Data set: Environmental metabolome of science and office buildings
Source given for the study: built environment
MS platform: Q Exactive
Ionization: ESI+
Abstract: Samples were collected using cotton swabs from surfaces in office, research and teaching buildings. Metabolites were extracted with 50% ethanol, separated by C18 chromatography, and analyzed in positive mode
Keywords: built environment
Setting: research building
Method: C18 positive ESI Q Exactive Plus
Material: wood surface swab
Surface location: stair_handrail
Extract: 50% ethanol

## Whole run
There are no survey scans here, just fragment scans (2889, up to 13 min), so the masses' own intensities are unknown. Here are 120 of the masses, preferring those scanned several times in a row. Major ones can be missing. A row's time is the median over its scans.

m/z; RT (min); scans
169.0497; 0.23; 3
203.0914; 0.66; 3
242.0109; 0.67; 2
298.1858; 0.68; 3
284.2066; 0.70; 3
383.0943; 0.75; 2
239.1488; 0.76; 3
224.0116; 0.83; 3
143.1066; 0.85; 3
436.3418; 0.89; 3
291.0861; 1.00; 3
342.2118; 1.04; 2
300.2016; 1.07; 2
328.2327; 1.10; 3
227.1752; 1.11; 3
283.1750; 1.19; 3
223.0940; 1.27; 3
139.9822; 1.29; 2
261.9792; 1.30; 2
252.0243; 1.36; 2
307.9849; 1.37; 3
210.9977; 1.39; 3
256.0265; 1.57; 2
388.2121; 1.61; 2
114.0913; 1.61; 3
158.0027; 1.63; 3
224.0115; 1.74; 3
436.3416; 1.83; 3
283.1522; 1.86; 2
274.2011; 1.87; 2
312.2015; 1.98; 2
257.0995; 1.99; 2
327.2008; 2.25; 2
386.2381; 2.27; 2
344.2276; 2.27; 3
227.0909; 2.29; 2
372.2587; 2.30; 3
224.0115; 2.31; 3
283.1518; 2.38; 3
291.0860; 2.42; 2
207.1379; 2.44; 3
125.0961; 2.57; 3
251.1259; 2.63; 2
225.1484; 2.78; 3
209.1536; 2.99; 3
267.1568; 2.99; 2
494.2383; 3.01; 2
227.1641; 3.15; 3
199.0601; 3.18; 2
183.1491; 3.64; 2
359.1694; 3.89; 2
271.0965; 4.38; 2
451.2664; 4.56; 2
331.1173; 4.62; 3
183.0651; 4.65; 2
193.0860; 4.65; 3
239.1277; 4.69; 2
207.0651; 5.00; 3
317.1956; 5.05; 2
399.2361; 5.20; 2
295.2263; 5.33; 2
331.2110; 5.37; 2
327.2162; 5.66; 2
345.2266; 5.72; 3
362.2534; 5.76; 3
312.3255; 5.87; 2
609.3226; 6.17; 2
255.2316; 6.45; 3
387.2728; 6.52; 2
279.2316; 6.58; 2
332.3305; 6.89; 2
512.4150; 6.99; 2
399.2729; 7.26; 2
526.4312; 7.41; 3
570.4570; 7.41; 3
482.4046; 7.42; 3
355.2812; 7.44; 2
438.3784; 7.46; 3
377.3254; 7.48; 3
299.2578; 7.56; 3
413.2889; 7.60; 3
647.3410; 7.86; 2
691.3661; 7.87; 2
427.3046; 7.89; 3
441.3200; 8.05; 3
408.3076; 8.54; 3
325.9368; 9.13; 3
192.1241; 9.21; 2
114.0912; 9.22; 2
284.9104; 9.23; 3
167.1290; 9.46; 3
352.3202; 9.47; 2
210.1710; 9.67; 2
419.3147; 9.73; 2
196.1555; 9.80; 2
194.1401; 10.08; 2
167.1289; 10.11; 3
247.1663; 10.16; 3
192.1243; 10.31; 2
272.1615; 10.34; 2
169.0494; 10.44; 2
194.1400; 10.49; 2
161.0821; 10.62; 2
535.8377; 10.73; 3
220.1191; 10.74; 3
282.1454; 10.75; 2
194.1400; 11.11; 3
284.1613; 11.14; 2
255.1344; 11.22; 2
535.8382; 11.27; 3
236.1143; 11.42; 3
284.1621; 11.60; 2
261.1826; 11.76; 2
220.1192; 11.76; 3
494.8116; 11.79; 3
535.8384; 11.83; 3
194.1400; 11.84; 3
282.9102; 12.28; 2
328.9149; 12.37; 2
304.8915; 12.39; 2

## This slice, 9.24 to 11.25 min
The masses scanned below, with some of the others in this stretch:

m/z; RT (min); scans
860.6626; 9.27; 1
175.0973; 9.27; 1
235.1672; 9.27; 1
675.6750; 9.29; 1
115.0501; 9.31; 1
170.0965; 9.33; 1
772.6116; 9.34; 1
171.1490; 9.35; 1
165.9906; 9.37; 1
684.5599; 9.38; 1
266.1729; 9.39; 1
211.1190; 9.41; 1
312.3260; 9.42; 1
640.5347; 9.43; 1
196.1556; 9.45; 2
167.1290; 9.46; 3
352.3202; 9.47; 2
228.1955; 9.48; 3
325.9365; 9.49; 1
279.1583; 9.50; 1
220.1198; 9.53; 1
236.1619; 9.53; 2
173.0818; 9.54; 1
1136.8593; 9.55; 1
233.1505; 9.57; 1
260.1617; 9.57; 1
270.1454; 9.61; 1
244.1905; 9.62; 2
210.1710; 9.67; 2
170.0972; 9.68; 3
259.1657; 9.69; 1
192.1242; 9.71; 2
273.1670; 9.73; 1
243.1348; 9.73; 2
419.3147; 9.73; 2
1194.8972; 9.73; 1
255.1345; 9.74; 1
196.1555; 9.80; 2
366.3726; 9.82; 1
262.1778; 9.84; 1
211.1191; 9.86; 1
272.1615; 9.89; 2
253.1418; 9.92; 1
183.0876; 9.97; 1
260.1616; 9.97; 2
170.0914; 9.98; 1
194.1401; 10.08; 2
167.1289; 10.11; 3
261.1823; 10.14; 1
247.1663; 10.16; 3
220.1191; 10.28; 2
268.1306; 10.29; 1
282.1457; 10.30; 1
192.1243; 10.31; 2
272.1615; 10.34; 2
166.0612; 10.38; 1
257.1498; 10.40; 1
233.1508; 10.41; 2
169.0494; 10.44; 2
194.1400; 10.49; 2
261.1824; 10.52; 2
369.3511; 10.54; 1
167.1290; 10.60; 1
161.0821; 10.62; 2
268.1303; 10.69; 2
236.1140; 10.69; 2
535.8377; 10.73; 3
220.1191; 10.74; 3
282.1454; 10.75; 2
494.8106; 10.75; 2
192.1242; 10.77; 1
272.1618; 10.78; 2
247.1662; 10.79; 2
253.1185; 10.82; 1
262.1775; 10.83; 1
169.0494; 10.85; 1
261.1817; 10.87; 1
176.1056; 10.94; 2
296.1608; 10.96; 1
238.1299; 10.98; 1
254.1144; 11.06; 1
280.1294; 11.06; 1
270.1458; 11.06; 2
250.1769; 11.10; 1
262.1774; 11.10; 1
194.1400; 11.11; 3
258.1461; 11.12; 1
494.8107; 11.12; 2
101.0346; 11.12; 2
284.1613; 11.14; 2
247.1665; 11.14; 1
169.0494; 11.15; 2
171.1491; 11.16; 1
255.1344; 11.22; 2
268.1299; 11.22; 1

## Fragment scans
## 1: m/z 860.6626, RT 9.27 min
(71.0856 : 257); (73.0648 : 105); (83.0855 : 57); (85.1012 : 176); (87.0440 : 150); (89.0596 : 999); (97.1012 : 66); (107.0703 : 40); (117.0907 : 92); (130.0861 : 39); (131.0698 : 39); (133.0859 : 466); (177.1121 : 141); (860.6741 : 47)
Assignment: [M+NH4]+ of C44H90O14; a weak lead is CCCCCCCCCCCCCCCCCCOCCOCCOCCOCCOCCOCCOCCOCCOCCOCCOCCOCCOCCO or something close to it.
Fragment ions:
- 71.0856 C5H11+
- 73.0648 C4H9O+
- 83.0855 C6H11+
- 85.1012 C6H13+
- 87.0440 C4H7O2+
- 89.0596 C4H9O2+
- 97.1012 C7H13+
- 117.0907 C6H13O2+
- 133.0859 C6H13O3+
- 177.1121 C8H17O4+
- 860.6741 precursor

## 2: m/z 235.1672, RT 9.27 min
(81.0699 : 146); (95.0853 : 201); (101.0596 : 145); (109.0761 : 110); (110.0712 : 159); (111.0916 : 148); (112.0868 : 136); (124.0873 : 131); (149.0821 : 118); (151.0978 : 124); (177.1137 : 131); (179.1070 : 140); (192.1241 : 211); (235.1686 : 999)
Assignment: By mass alone: 151.0978 C7H11N4+, 149.0821 C7H9N4+, 112.0868 C5H10N3+, 110.0712 C5H8N3+, 101.0596 C5H9O2+, 95.0853 C7H11+, 81.0699 C6H9+. Possible markers: 110.0712 (histidine immonium). Candidate ion formulas, none certain: C11H19N6+, score 0.41.

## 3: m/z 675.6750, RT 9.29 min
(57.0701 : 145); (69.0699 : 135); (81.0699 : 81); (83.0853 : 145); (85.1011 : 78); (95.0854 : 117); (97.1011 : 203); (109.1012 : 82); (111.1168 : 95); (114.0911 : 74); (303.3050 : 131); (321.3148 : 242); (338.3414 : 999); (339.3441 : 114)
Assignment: Composition C44H87N2O2+; not identified further. Likely class: Fatty Acyls.
Fragment ions:
- 57.0701 C4H9+
- 69.0699 C5H9+
- 81.0699 C6H9+
- 83.0853 C6H11+
- 85.1011 C6H13+
- 95.0854 C7H11+
- 97.1011 C7H13+
- 109.1012 C8H13+
- 111.1168 C8H15+
- 114.0911 C6H12NO+
- 303.3050 C22H39+
- 321.3148 C22H41O+
- 338.3414 C22H44NO+

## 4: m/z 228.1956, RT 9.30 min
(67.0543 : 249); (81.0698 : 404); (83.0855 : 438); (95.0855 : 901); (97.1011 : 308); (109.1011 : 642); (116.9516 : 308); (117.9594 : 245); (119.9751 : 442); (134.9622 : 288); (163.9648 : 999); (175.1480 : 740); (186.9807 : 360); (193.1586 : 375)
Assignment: Composition C13H26NO2+; not identified further.
Fragment ions:
- 67.0543 C5H7+ (C8H19NO2 lost)
- 81.0698 C6H9+ (C7H17NO2 lost)
- 83.0855 C6H11+ (C7H15NO2 lost)
- 95.0855 C7H11+ (C6H15NO2 lost)
- 97.1011 C7H13+ (C6H13NO2 lost)
- 109.1011 C8H13+ (C5H13NO2 lost)
- 175.1480 C13H19+ (2 H2O + NH3 lost)
- 193.1586 C13H21O+ (H2O + NH3 lost)

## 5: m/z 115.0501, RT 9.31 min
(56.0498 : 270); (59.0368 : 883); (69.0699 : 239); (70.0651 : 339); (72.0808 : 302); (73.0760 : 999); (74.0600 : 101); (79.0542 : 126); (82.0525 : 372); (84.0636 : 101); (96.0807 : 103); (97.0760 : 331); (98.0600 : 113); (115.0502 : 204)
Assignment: Ion formula probably C4H7N2O2+.

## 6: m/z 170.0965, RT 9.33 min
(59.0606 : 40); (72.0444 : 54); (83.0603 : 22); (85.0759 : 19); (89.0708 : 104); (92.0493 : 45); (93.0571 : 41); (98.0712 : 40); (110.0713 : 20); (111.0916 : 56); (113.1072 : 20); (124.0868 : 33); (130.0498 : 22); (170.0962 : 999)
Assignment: Ion formula probably C12H12N+. May be an in-source fragment.

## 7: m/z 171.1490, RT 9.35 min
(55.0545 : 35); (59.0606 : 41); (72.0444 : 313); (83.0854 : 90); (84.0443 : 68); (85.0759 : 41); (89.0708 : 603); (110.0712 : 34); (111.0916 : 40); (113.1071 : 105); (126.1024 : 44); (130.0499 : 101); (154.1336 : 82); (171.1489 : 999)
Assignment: C9H19N2O+; most likely C9H18N2O as [M+H]+. No structure assigned.
Ranked candidates for C9H18N2O [M+H]+:
- 3-Cyclohexyl-1,1-dimethylurea, CN(C)C(=O)NC1CCCCC1 24%
- not listed 76%
Fragment ions:
- 55.0545 C4H7+ (C5H12N2O lost)
- 59.0606 C2H7N2+ (C7H12O lost)
- 72.0444 C3H6NO+ (C6H13N lost)
- 83.0854 C6H11+ (C3H8N2O lost)
- 84.0443 C4H6NO+ (C5H13N lost)
- 85.0759 C4H9N2+ (C5H10O lost)
- 89.0708 C3H9N2O+ (C6H10 lost)
- 111.0916 C6H11N2+ (C3H8O lost)
- 113.1071 C6H13N2+ (C3H6O lost)
- 171.1489 precursor

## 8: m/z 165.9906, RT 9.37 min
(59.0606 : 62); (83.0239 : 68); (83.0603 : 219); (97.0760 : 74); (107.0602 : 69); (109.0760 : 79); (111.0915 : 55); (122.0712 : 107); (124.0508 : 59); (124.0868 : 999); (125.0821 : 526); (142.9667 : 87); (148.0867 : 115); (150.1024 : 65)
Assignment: No confident match or formula.

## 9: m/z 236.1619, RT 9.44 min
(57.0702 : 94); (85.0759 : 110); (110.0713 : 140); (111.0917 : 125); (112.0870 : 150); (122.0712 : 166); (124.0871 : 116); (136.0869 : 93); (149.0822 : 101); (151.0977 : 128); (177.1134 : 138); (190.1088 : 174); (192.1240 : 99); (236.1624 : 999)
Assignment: Ion formula probably C10H18N7+. Another ion of the same compound would help confirm this.
Fragment ions:
- 57.0702 C4H9+ (C6H9N7 lost)
- 85.0759 C4H9N2+ (C6H9N5 lost)
- 110.0713 C5H8N3+ (C5H10N4 lost)
- 111.0917 C6H11N2+ (C4H7N5 lost)
- 112.0870 C5H10N3+ (C5H8N4 lost)
- 122.0712 C6H8N3+ (C4H10N4 lost)
- 124.0871 C6H10N3+ (C4H8N4 lost)
- 136.0869 C7H10N3+ (C3H8N4 lost)
- 149.0822 C7H9N4+ (C3H9N3 lost)
- 151.0977 C7H11N4+ (C3H7N3 lost)
- 190.1088 C9H12N5+ (CH6N2 lost)
- 192.1240 C9H14N5+ (CH4N2 lost)
- 236.1624 precursor

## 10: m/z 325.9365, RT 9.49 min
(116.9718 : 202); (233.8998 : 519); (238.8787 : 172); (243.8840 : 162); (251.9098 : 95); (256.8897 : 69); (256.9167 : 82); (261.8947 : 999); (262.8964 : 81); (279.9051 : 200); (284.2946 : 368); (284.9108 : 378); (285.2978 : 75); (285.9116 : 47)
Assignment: Reads as inorganic or metal-containing ion.

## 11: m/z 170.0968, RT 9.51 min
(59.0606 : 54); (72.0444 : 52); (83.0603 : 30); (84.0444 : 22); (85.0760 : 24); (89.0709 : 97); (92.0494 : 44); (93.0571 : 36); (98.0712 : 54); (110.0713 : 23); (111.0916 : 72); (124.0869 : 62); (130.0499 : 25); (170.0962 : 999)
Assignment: Ion formula probably C12H12N+.

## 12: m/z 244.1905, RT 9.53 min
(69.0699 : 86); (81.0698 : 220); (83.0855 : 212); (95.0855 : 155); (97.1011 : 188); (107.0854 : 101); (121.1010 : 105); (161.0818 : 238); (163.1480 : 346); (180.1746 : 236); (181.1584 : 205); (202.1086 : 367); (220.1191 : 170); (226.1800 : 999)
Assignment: C13H26NO3+; most likely C13H25NO3 as [M+H]+. No structure assigned.
Ranked candidates for C13H25NO3 [M+H]+:
- 13-amino-13-oxotridecanoic acid, NC(=O)CCCCCCCCCCCC(=O)O (in silico) 13%
- 12-formamidododecanoic acid, O=CNCCCCCCCCCCCC(=O)O 3%
- not listed 84%
Fragment ions:
- 69.0699 C5H9+ (C8H17NO3 lost)
- 81.0698 C6H9+ (C7H17NO3 lost)
- 83.0855 C6H11+ (C7H15NO3 lost)
- 95.0855 C7H11+ (C6H15NO3 lost)
- 97.1011 C7H13+ (C6H13NO3 lost)
- 107.0854 C8H11+
- 121.1010 C9H13+
- 163.1480 C12H19+
- 180.1746 C12H22N+ (CH2O2 + H2O lost)
- 181.1584 C12H21O+ (CH5NO2 lost)
- 226.1800 C13H24NO2+ (H2O lost)

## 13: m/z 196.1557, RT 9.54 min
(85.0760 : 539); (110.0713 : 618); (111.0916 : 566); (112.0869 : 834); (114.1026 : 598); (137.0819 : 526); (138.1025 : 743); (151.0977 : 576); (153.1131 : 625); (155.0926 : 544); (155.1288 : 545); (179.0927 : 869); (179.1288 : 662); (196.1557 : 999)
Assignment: Composition C9H18N5+; not identified further.
Fragment ions:
- 85.0760 C4H9N2+ (C5H9N3 lost)
- 110.0713 C5H8N3+ (C4H10N2 lost)
- 111.0916 C6H11N2+ (C3H7N3 lost)
- 112.0869 C5H10N3+ (C4H8N2 lost)
- 114.1026 C5H12N3+ (C4H6N2 lost)
- 137.0819 C6H9N4+ (C3H9N lost)
- 138.1025 C7H12N3+ (C2H6N2 lost)
- 151.0977 C7H11N4+ (C2H7N lost)
- 153.1131 C7H13N4+ (C2H5N lost)
- 155.1288 C7H15N4+ (C2H3N lost)
- 179.1288 C9H15N4+ (NH3 lost)
- 196.1557 precursor

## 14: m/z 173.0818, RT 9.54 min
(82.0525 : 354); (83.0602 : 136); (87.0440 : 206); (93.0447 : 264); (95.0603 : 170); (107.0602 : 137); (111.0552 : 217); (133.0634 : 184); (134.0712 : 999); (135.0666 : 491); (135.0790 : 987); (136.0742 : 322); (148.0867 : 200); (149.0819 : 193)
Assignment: C9H9N4+; most likely C9H8N4 as [M+H]+. No structure assigned. A better scan would help confirm this.
Fragment ions:
- 93.0447 C5H5N2+ (C4H4N2 lost)
- 95.0603 C5H7N2+ (C4H2N2 lost)
- 107.0602 C6H7N2+ (C3H2N2 lost)
- 133.0634 C7H7N3+•
- 134.0712 C7H8N3+ (C2HN lost)
- 135.0666 C6H7N4+ (C3H2 lost)

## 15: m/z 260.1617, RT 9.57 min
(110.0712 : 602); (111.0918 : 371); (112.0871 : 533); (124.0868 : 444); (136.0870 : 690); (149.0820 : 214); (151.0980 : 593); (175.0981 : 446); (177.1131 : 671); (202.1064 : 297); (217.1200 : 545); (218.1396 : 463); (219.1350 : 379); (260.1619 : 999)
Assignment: Ion formula probably C12H18N7+. Another ion of the same compound would help confirm this.
Fragment ions:
- 110.0712 C5H8N3+ (C7H10N4 lost)
- 111.0918 C6H11N2+ (C6H7N5 lost)
- 112.0871 C5H10N3+ (C7H8N4 lost)
- 124.0868 C6H10N3+ (C6H8N4 lost)
- 136.0870 C7H10N3+ (C5H8N4 lost)
- 149.0820 C7H9N4+ (C5H9N3 lost)
- 151.0980 C7H11N4+ (C5H7N3 lost)
- 175.0981 C9H11N4+ (C3H7N3 lost)
- 217.1200 C10H13N6+ (C2H5N lost)
- 218.1396 C11H16N5+ (CH2N2 lost)
- 219.1350 C10H15N6+ (C2H3N lost)
- 260.1619 precursor

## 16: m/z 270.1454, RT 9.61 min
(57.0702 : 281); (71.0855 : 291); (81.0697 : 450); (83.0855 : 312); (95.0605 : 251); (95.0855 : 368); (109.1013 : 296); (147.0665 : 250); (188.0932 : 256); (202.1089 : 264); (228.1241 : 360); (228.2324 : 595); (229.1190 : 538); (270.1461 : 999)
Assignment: By mass alone: 147.0665 C7H7N4+, 109.1013 C8H13+, 95.0855 C7H11+, 95.0605 C5H7N2+, 83.0855 C6H11+, 81.0697 C6H9+, 71.0855 C5H11+, 57.0702 C4H9+.

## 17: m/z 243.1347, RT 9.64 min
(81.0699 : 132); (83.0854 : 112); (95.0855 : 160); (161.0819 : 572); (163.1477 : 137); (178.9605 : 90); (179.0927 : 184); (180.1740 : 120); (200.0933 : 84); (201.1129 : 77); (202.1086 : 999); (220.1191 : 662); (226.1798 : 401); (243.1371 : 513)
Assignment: By mass alone: 163.1477 C12H19+, 161.0819 C8H9N4+, 95.0855 C7H11+, 83.0854 C6H11+, 81.0699 C6H9+.

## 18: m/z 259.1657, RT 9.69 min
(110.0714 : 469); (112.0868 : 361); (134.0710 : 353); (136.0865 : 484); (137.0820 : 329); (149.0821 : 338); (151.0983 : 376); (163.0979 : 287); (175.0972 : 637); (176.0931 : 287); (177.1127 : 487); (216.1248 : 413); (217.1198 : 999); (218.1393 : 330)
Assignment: Mass differences fit C3H6 to 217.1198. By mass alone: 163.0979 C8H11N4+, 149.0821 C7H9N4+, 137.0820 C6H9N4+, 136.0865 C7H10N3+, 134.0710 C7H8N3+, 112.0868 C5H10N3+, 110.0714 C5H8N3+. Possible markers: 110.0714 (histidine immonium).

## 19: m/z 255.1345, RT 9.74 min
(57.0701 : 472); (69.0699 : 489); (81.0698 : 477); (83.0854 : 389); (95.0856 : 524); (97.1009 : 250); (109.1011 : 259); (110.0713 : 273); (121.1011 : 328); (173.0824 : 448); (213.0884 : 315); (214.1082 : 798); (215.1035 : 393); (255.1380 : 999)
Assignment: Mass differences fit C3H6 to 213.0884. By mass alone: 173.0824 C9H9N4+, 121.1011 C9H13+, 110.0713 C5H8N3+, 109.1011 C8H13+, 97.1009 C7H13+, 95.0856 C7H11+, 83.0854 C6H11+, 81.0698 C6H9+, 69.0699 C5H9+, 57.0701 C4H9+. Possible markers: 110.0713 (histidine immonium).

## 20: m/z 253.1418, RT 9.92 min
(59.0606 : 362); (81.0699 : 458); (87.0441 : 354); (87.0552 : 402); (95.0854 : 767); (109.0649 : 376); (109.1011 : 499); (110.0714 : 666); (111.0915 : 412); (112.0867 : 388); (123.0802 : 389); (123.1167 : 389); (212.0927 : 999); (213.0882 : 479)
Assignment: By mass alone: 123.1167 C9H15+, 123.0802 C8H11O+, 112.0867 C5H10N3+, 111.0915 C6H11N2+, 110.0714 C5H8N3+, 109.1011 C8H13+, 109.0649 C7H9O+, 95.0854 C7H11+, 87.0552 C3H7N2O+, 87.0441 C4H7O2+, 81.0699 C6H9+, 59.0606 C2H7N2+. Possible markers: 110.0714 (histidine immonium).

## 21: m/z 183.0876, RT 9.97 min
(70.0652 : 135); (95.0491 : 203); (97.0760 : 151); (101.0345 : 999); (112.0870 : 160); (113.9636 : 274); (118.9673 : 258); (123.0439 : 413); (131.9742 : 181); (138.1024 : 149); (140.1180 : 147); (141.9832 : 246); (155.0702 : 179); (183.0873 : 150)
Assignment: Ion formula probably C7H11N4O2+. May be an in-source fragment.

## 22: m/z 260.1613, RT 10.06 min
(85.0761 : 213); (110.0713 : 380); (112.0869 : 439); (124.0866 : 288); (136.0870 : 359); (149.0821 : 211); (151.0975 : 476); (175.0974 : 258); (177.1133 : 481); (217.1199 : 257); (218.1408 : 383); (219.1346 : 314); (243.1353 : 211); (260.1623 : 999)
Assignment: Composition C12H18N7+; not identified further. Another ion of the same compound would help confirm this.
Fragment ions:
- 85.0761 C4H9N2+ (C8H9N5 lost)
- 110.0713 C5H8N3+ (C7H10N4 lost)
- 112.0869 C5H10N3+ (C7H8N4 lost)
- 124.0866 C6H10N3+ (C6H8N4 lost)
- 136.0870 C7H10N3+ (C5H8N4 lost)
- 149.0821 C7H9N4+ (C5H9N3 lost)
- 151.0975 C7H11N4+ (C5H7N3 lost)
- 175.0974 C9H11N4+ (C3H7N3 lost)
- 217.1199 C10H13N6+ (C2H5N lost)
- 218.1408 C11H16N5+ (CH2N2 lost)
- 219.1346 C10H15N6+ (C2H3N lost)
- 243.1353 C12H15N6+ (NH3 lost)
- 260.1623 precursor

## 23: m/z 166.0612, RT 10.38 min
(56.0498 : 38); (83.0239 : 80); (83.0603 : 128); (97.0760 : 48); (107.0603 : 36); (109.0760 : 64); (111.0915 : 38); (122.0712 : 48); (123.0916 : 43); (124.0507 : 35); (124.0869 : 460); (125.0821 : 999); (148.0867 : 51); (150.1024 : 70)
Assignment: By mass alone: 83.0603 C4H7N2+, 83.0239 C3H3N2O+.

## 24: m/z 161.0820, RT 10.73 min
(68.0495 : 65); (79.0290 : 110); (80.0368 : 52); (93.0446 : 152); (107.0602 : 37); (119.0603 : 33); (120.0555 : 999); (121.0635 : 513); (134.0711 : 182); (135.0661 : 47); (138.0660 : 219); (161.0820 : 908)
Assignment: Composition C8H9N4+; not identified further.
Fragment ions:
- 68.0495 C4H6N+ (C4H3N3 lost)
- 79.0290 C4H3N2+ (C4H6N2 lost)
- 93.0446 C5H5N2+ (C3H4N2 lost)
- 120.0555 C6H6N3+ (C2H3N lost)
- 121.0635 C6H7N3+•
- 134.0711 C7H8N3+ (HCN lost)
- 135.0661 C6H7N4+ (C2H2 lost)
- 161.0820 precursor

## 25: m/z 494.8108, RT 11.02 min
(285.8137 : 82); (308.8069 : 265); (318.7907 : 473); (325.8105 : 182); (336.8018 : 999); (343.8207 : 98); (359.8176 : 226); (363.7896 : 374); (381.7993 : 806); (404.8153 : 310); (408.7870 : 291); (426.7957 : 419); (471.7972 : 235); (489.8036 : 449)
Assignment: Reads as inorganic or metal-containing ion.

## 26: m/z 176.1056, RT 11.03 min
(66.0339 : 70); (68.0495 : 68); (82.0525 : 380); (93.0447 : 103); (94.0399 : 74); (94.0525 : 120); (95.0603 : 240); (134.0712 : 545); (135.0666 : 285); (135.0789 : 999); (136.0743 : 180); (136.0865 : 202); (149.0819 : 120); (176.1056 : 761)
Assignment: By mass alone: 149.0819 C7H9N4+, 136.0865 C7H10N3+, 135.0666 C6H7N4+, 134.0712 C7H8N3+, 68.0495 C4H6N+, 66.0339 C4H4N+.

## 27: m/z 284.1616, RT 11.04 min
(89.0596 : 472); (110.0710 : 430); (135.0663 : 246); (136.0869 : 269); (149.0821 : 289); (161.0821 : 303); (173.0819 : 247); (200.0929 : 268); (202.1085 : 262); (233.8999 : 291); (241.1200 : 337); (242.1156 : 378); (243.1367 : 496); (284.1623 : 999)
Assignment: Ion formula probably C16H23NNaO2+. Another ion of the same compound would help confirm this.
Fragment ions:
- 173.0819 C9H12NNaO+•
- 241.1200 C14H18NaO2+ (C2H5N lost)
- 242.1156 C13H17NNaO2+ (C3H6 lost)
- 284.1623 precursor

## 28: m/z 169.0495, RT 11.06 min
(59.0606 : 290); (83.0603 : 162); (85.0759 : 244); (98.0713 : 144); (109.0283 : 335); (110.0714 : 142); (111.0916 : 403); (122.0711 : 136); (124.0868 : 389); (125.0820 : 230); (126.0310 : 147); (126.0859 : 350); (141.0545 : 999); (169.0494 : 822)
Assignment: C8H9O4+; most likely C8H8O4 as [M+H]+. No structure assigned. Much of the strong signal is not assigned to this ion.

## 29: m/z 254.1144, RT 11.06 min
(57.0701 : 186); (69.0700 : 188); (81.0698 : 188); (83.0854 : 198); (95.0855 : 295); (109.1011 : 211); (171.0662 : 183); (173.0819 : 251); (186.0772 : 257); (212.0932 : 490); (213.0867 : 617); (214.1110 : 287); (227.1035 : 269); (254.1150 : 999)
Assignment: Mass differences fit HCN to 227.1035. By mass alone: 173.0819 C9H9N4+, 171.0662 C9H7N4+, 109.1011 C8H13+, 95.0855 C7H11+, 83.0854 C6H11+, 81.0698 C6H9+, 69.0700 C5H9+, 57.0701 C4H9+.

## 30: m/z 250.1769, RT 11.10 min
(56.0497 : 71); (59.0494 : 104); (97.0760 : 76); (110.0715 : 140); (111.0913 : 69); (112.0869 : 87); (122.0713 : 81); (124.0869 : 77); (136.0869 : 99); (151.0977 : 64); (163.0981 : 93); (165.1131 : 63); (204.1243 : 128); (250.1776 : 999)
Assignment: Ion formula probably C13H25NNaO2+. Another ion of the same compound would help confirm this.

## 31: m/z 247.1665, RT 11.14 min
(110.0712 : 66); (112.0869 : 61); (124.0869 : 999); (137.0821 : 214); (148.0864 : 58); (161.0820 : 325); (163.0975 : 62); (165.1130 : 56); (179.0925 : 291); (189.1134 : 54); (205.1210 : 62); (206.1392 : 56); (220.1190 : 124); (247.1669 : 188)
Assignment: Ion formula probably C12H19N6+. Another ion of the same compound would help confirm this.
Fragment ions:
- 110.0712 C5H8N3+ (C7H11N3 lost)
- 112.0869 C5H10N3+ (C7H9N3 lost)
- 124.0869 C6H10N3+ (C6H9N3 lost)
- 137.0821 C6H9N4+ (C6H10N2 lost)
- 148.0864 C8H10N3+ (C4H9N3 lost)
- 161.0820 C8H9N4+ (C4H10N2 lost)
- 163.0975 C8H11N4+ (C4H8N2 lost)
- 165.1130 C8H13N4+ (C4H6N2 lost)
- 189.1134 C10H13N4+ (C2H6N2 lost)
- 206.1392 C10H16N5+ (C2H3N lost)
- 247.1669 precursor

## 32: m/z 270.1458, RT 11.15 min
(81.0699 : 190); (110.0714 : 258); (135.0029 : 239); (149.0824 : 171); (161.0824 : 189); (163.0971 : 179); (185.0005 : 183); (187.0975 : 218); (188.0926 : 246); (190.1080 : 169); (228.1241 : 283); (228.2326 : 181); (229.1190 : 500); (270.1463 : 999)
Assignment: Ion formula probably C13H16N7+.
Fragment ions:
- 81.0699 C6H9+ (C7H7N7 lost)
- 110.0714 C5H8N3+ (C8H8N4 lost)
- 149.0824 C7H9N4+ (C6H7N3 lost)
- 161.0824 C8H9N4+ (C5H7N3 lost)
- 163.0971 C8H11N4+ (C5H5N3 lost)
- 187.0975 C10H11N4+ (C3H5N3 lost)
- 188.0926 C9H10N5+ (C4H6N2 lost)
- 190.1080 C9H12N5+ (C4H4N2 lost)
- 228.1241 C12H14N5+ (CH2N2 lost)
- 229.1190 C11H13N6+ (C2H3N lost)
- 270.1463 precursor

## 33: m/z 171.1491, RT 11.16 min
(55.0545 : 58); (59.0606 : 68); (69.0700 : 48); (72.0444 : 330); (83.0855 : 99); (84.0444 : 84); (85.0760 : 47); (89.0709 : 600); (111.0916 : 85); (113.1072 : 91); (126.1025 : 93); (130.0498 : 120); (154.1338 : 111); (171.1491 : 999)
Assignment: C9H19N2O+; most likely C9H18N2O as [M+H]+. No structure assigned.
Ranked candidates for C9H18N2O [M+H]+:
- 3-Cyclohexyl-1,1-dimethylurea, CN(C)C(=O)NC1CCCCC1 24%
- not listed 76%
Fragment ions:
- 55.0545 C4H7+ (C5H12N2O lost)
- 59.0606 C2H7N2+ (C7H12O lost)
- 69.0700 C5H9+ (C4H10N2O lost)
- 72.0444 C3H6NO+ (C6H13N lost)
- 83.0855 C6H11+ (C3H8N2O lost)
- 84.0444 C4H6NO+ (C5H13N lost)
- 85.0760 C4H9N2+ (C5H10O lost)
- 89.0709 C3H9N2O+ (C6H10 lost)
- 111.0916 C6H11N2+ (C3H8O lost)
- 113.1072 C6H13N2+ (C3H6O lost)
- 171.1491 precursor

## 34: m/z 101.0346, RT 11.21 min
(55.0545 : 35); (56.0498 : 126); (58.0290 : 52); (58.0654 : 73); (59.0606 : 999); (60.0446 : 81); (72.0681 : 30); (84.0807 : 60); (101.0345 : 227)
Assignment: C3H5N2O2+; most likely C3H4N2O2 as [M+H]+. No structure assigned. Much of the strong signal is not assigned to this ion.

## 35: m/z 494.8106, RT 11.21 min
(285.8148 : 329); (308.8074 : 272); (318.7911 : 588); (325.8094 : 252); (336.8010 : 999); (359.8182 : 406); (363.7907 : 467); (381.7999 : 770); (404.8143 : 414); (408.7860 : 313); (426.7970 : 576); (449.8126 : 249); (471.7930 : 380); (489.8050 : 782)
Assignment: Reads as inorganic or metal-containing ion.

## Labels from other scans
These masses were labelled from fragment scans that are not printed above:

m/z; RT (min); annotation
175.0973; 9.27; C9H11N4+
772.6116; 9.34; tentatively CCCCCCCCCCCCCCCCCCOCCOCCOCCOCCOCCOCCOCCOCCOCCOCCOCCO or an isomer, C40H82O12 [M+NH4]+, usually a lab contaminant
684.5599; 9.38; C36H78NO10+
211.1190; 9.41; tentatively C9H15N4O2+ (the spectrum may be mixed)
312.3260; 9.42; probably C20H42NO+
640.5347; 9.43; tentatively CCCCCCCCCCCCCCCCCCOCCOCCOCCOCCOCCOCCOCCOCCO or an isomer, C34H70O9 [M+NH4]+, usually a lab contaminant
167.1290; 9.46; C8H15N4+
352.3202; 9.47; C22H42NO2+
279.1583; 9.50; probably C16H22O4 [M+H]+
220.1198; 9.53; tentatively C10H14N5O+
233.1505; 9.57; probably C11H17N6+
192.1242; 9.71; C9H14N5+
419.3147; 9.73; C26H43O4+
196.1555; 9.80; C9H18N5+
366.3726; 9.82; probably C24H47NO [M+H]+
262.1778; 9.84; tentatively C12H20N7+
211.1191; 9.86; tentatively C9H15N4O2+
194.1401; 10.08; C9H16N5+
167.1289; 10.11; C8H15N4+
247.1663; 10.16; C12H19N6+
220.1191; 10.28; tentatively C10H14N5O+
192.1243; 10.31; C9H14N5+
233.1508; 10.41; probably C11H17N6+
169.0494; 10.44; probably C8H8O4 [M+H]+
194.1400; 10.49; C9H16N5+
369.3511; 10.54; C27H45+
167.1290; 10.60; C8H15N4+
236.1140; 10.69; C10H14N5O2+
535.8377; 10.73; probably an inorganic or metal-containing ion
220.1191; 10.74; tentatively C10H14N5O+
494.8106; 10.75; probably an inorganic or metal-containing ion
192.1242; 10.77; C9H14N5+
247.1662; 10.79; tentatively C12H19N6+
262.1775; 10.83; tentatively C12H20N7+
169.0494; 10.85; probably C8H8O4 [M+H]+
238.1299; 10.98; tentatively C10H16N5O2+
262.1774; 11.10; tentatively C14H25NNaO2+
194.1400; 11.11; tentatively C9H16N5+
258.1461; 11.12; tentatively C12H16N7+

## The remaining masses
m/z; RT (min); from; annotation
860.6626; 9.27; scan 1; tentatively CCCCCCCCCCCCCCCCCCOCCOCCOCCOCCOCCOCCOCCOCCOCCOCCOCCOCCOCCO or an isomer, C44H90O14 [M+NH4]+, usually a lab contaminant
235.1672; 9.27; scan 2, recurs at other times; unknown (perhaps background, or a peak's tail)
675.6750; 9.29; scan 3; C44H87N2O2+
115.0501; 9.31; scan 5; tentatively C4H7N2O2+
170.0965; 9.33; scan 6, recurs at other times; tentatively C12H12N+ (perhaps background, or a peak's tail)
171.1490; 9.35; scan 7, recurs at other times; probably C9H18N2O [M+H]+ (perhaps background, or a peak's tail)
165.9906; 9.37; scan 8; unknown
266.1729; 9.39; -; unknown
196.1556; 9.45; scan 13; C9H18N5+
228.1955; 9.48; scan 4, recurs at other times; C13H26NO2+ (perhaps background, or a peak's tail)
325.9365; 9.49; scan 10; probably an inorganic or metal-containing ion
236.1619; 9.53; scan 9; tentatively C10H18N7+
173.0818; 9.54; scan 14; probably C9H8N4 [M+H]+
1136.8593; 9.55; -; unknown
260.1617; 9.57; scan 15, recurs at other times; tentatively C12H18N7+ (perhaps background, or a peak's tail)
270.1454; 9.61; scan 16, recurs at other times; unknown (perhaps background, or a peak's tail)
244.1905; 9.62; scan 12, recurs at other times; probably C13H25NO3 [M+H]+ (perhaps background, or a peak's tail)
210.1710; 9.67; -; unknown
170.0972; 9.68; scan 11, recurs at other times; tentatively C12H12N+ (perhaps background, or a peak's tail)
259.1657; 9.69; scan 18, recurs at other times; unknown (perhaps background, or a peak's tail)
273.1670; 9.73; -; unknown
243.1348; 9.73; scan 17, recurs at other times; unknown (perhaps background, or a peak's tail)
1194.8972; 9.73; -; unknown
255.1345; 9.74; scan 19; unknown
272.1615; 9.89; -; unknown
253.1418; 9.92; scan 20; unknown
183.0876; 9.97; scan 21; tentatively C7H11N4O2+
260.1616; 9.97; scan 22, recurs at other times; probably C12H18N7+ (perhaps background, or a peak's tail)
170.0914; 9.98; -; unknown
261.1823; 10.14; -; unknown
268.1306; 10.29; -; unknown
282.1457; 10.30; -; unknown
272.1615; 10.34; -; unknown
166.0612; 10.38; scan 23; unknown
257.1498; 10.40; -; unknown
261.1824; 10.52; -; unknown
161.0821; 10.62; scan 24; C8H9N4+
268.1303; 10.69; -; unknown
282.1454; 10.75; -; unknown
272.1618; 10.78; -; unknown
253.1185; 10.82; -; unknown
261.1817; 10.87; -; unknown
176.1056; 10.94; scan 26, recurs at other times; unknown (perhaps background, or a peak's tail)
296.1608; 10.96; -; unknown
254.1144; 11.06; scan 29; unknown
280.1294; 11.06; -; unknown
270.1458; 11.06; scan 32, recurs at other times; tentatively C13H16N7+ (perhaps background, or a peak's tail)
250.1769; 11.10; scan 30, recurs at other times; tentatively C13H25NNaO2+ (perhaps background, or a peak's tail)
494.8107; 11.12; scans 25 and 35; probably an inorganic or metal-containing ion
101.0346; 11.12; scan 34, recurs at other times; probably C3H4N2O2 [M+H]+ (the spectrum may be mixed) (perhaps background, or a peak's tail)
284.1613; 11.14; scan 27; tentatively C16H23NNaO2+
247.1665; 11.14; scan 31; tentatively C12H19N6+
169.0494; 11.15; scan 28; probably C8H8O4 [M+H]+ (the spectrum may be mixed)
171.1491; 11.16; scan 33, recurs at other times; probably C9H18N2O [M+H]+ (perhaps background, or a peak's tail)
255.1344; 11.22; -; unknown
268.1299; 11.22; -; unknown